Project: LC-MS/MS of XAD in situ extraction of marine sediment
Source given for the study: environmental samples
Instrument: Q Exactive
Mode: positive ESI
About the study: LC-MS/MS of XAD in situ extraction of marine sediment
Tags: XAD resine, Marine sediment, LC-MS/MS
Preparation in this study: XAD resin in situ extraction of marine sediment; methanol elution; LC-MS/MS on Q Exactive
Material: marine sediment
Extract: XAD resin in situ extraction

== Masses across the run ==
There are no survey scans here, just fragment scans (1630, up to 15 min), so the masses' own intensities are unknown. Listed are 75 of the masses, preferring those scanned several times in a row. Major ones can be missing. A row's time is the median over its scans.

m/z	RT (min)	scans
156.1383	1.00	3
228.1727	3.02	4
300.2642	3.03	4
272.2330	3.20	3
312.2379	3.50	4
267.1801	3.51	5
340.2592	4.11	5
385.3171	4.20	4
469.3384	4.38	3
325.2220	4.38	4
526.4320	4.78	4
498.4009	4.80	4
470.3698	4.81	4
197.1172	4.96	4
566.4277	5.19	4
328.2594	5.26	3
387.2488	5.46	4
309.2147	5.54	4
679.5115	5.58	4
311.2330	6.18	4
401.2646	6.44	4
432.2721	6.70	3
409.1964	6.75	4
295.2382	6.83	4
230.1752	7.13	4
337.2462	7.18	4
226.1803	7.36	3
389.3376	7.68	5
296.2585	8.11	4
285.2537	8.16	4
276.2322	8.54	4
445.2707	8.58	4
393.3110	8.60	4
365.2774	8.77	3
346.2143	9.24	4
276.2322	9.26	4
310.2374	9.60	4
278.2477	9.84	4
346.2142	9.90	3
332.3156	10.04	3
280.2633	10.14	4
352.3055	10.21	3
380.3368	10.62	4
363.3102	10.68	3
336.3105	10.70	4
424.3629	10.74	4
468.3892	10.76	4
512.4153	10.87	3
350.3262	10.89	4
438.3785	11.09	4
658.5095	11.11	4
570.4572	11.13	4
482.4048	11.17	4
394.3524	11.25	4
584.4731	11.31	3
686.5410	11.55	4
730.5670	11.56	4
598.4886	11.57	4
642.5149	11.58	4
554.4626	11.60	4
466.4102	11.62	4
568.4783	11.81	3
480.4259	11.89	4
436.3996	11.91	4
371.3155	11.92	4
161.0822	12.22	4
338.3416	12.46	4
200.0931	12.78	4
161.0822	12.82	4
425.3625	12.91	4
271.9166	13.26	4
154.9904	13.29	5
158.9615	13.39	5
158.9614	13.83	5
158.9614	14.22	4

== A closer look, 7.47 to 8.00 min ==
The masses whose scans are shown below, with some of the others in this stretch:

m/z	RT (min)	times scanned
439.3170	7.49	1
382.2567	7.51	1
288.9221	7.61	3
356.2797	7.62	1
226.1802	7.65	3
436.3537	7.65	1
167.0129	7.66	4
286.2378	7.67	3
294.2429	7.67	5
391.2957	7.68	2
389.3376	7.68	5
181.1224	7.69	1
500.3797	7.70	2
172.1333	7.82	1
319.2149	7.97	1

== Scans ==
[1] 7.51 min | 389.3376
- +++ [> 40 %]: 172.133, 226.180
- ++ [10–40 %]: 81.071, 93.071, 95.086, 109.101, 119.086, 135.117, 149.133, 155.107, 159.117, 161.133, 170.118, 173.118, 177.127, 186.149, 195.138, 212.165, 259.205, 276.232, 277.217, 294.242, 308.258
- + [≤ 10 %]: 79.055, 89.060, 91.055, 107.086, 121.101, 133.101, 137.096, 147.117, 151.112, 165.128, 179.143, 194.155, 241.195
Low-mass fragments fit 173.118 C9H17O3+, 172.133 C9H18NO2+, 159.117 C12H15+, 155.107 C9H15O2+, 149.133 C11H17+. Candidate ion formulas, none certain: C21H45N2O4+ 0.34. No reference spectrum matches.

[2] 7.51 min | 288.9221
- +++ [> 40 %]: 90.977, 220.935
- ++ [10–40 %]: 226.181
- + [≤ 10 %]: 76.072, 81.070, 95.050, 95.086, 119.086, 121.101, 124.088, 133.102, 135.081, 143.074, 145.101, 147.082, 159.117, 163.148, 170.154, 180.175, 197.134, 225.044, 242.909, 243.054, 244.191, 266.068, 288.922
Reads as inorganic or metal-containing ion. A better scan would help confirm this.

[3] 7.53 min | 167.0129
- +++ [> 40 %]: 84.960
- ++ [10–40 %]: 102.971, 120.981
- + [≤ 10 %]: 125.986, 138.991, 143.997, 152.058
Reads as inorganic or metal-containing ion.

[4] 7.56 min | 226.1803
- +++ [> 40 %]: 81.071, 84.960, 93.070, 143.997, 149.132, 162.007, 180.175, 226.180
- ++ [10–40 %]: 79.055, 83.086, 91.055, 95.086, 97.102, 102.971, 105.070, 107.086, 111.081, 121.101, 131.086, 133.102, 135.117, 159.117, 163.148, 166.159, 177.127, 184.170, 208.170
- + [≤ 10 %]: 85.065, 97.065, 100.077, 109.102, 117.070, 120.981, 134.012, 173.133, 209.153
Neutral losses: C2H2O to 184.170, CH2O2 to 180.175, C2H4O2 to 166.159, C3H9NO2 to 135.117. Ion C13H24NO2+, likely [M+H]+ of C13H23NO2; structure open.

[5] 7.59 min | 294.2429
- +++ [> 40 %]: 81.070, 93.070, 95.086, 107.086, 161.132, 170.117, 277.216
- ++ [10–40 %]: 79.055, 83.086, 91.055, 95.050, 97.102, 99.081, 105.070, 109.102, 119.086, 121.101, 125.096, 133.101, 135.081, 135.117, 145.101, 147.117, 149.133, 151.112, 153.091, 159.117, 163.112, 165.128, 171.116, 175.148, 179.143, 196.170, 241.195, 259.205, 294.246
Ion formula C18H32NO2+; adduct and structure open.

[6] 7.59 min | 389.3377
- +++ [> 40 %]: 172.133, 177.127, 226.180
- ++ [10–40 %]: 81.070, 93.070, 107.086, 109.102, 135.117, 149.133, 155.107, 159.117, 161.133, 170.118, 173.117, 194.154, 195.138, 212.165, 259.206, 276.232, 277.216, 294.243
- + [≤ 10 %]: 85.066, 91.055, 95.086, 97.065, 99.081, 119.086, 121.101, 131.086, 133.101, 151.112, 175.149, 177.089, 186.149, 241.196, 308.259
Low-mass fragments fit 173.117 C9H17O3+, 172.133 C9H18NO2+, 159.117 C12H15+, 149.133 C11H17+, 93.070 C7H9+. Candidate ion formulas, none certain: C21H45N2O4+ 0.35. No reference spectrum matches.

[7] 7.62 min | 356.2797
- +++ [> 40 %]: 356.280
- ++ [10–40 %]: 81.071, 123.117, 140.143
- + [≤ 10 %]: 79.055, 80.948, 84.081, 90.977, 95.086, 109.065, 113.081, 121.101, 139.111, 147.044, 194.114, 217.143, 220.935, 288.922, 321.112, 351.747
Ion C20H38NO4+, likely [M+H]+ of C20H37NO4; structure open. Class: Fatty Acyls.
Ranked candidates for C20H37NO4 [M+H]+:
COC(=O)CCCCCCCCC(=O)OC1CC(C)(C)NC(C)(C)C1 (in silico) (0.20)
something else (0.80)

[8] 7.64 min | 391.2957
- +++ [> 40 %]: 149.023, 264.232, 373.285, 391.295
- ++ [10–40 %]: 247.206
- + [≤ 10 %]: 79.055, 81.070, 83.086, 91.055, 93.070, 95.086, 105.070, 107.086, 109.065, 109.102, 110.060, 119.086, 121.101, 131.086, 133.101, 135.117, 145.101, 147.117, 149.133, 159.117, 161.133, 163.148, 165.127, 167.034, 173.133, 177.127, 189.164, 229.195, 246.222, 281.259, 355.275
Ion formula C23H39N2O3+; adduct and structure open.

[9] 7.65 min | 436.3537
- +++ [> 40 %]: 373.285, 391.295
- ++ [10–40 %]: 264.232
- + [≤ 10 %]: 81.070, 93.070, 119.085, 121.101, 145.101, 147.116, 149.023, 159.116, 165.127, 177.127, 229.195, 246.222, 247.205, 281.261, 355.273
Candidate ion formulas, none certain: C25H46N3O3+ 0.63. If right, neutral C25H45N3O3, [M+H]+. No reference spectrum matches.

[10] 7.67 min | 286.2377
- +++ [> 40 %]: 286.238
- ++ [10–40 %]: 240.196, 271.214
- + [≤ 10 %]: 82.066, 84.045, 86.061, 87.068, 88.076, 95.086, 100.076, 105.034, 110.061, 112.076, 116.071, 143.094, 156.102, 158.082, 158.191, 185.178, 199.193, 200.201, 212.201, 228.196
Tentative composition C16H32NO3+.

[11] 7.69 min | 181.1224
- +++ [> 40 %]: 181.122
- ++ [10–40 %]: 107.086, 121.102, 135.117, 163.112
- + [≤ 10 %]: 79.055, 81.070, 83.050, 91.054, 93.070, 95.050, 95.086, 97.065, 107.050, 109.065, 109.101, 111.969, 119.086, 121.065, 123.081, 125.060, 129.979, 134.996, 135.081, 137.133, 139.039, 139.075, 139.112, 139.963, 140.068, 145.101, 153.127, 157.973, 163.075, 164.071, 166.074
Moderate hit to Dihydroactinidiolide, CC1(C)CCCC2(C)OC(=O)C=C12; C11H16O2 as [M+H]+. The formula is firmer than the structure. Belongs to Organoheterocyclic compounds / Benzofurans.

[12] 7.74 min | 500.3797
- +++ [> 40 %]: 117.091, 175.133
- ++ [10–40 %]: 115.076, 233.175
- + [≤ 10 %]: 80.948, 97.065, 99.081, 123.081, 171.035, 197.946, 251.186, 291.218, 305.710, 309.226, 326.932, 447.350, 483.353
Likely PPG (8), CC(O)COC(C)COC(C)COC(C)COC(C)COC(C)COC(C)COC(C)CO (C24H50O9, [M+NH4]+). Class: Organooxygen compounds.
Ranked candidates for C24H50O9 [M+NH4]+:
PPG (8), CC(O)COC(C)COC(C)COC(C)COC(C)COC(C)COC(C)COC(C)CO (0.77)
OCCCOCCCOCCCOCCCOCCCOCCCOCCCOCCCO (0.05)
CC(O)COC(C)COC(C)COC(C)COCC(C)OCC(C)OCC(C)OCC(C)O (0.04)
something else (0.14)

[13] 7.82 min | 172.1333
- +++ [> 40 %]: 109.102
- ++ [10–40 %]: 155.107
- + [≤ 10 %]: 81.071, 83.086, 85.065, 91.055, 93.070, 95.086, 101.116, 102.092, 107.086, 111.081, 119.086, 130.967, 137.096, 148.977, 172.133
Ion formula C9H18NO2+; adduct and structure open.

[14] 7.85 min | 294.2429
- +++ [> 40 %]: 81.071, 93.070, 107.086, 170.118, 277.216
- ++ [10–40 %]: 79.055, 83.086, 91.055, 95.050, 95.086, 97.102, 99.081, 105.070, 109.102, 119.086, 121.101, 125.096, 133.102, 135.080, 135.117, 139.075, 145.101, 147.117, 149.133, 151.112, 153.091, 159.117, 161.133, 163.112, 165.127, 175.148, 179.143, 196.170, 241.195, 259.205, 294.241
Ion formula C18H32NO2+; adduct and structure open.

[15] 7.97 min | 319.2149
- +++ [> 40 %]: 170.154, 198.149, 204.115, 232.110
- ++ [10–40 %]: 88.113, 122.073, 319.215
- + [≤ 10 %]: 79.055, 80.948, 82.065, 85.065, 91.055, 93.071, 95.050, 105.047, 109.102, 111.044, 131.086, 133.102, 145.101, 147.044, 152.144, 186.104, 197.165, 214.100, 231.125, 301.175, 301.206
Low-mass fragments fit 170.154 C10H20NO+, 91.055 C7H7+, 88.113 C5H14N+, 85.065 C5H9O+. No confident formula. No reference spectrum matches.

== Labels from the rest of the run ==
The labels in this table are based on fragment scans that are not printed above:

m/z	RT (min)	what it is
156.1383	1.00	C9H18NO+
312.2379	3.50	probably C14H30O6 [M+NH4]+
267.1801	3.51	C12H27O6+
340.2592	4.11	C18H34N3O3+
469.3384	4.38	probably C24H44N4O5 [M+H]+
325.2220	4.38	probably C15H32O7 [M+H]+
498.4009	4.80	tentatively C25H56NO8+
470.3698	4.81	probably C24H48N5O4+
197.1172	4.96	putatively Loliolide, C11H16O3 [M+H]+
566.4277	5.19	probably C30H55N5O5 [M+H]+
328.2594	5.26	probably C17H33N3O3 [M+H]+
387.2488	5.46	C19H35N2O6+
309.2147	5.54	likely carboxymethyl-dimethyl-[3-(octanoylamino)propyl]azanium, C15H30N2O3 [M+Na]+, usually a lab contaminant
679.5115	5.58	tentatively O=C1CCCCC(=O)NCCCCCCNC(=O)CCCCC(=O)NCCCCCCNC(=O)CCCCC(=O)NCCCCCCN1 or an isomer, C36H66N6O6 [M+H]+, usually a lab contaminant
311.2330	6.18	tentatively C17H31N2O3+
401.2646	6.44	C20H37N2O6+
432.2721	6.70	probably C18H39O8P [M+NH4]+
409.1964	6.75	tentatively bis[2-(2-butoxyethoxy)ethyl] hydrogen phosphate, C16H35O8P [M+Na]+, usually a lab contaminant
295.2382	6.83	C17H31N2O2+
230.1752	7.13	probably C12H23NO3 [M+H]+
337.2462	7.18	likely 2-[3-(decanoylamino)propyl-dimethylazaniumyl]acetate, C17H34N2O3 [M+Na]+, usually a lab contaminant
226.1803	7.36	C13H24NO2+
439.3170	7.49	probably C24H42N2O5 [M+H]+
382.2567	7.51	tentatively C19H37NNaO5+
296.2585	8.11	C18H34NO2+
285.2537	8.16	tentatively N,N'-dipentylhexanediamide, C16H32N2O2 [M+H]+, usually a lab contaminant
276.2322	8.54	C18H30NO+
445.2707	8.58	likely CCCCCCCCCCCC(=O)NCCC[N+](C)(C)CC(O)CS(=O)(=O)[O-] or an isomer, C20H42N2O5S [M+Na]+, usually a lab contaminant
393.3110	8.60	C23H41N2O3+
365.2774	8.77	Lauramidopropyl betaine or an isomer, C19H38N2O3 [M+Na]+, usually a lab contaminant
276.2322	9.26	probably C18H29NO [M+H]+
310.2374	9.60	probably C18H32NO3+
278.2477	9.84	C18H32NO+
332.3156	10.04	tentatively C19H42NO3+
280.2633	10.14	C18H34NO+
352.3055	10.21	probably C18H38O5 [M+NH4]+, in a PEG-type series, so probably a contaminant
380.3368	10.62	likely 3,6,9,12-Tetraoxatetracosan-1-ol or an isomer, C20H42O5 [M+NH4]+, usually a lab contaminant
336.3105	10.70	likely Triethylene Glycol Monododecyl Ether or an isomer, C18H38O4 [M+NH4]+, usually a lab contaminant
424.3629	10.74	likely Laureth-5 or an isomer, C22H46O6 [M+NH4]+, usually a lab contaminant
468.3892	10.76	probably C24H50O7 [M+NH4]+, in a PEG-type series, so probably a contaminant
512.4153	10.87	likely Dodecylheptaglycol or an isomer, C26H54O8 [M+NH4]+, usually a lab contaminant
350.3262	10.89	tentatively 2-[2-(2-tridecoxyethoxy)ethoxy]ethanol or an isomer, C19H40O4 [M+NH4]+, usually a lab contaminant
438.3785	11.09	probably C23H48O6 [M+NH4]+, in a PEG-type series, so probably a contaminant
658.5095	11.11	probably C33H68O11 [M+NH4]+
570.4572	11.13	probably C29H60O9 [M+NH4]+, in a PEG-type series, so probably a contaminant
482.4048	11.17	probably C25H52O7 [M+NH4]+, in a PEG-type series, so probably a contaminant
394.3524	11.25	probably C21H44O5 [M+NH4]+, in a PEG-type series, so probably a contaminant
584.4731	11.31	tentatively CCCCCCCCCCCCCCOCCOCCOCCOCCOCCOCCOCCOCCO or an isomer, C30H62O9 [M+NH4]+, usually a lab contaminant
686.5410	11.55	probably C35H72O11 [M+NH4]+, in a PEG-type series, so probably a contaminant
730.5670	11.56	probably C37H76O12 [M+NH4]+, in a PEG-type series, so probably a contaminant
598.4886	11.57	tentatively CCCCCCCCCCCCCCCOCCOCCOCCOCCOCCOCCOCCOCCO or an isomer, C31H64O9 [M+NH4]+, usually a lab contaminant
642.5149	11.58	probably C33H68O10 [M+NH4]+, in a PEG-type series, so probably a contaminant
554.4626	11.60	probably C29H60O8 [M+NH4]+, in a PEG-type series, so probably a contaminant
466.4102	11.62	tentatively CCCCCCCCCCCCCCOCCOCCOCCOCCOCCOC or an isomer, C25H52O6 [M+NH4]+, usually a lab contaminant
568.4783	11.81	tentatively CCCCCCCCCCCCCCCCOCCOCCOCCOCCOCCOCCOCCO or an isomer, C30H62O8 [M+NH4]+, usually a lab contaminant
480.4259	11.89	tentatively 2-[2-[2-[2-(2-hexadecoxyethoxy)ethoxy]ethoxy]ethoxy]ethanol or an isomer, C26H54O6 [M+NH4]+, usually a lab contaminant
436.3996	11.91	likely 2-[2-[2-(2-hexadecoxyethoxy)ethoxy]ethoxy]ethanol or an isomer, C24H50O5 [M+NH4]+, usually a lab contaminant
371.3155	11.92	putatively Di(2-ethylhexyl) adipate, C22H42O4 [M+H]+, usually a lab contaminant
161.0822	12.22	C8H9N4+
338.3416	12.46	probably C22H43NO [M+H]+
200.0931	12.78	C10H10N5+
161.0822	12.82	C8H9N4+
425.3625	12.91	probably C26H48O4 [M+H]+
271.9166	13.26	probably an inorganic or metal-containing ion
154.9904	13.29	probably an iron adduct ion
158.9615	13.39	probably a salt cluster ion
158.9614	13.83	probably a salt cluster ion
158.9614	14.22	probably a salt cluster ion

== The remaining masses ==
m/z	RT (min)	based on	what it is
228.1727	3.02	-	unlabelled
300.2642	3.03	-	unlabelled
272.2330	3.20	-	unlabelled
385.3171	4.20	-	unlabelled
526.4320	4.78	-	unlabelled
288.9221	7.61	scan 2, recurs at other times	probably an inorganic or metal-containing ion (perhaps background, or a peak's tail)
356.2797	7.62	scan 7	probably C20H37NO4 [M+H]+
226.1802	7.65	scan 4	probably C13H23NO2 [M+H]+
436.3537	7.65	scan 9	unlabelled
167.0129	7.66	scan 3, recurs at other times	probably an inorganic or metal-containing ion (perhaps background, or a peak's tail)
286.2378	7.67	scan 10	tentatively C16H32NO3+
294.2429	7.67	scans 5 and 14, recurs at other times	C18H32NO2+ (perhaps background, or a peak's tail)
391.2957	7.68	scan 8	C23H39N2O3+
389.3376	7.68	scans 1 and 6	unlabelled
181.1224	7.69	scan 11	tentatively Dihydroactinidiolide or an isomer, C11H16O2 [M+H]+
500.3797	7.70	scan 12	likely PPG (8), C24H50O9 [M+NH4]+, usually a lab contaminant
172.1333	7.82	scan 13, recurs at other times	C9H18NO2+ (perhaps background, or a peak's tail)
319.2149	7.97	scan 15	unlabelled
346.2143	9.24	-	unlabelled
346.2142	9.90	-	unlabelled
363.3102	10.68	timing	probably [M+H]+ of the molecule that gives 380.3368 (likely 3,6,9,12-Tetraoxatetracosan-1-ol or an isomer), usually a lab contaminant

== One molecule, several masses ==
- At 10.62 min, 2 masses probably come from one molecule, likely 3,6,9,12-Tetraoxatetracosan-1-ol or an isomer (C20H42O5), usually a lab contaminant: 380.3368 [M+NH4]+ and 363.3102 [M+H]+.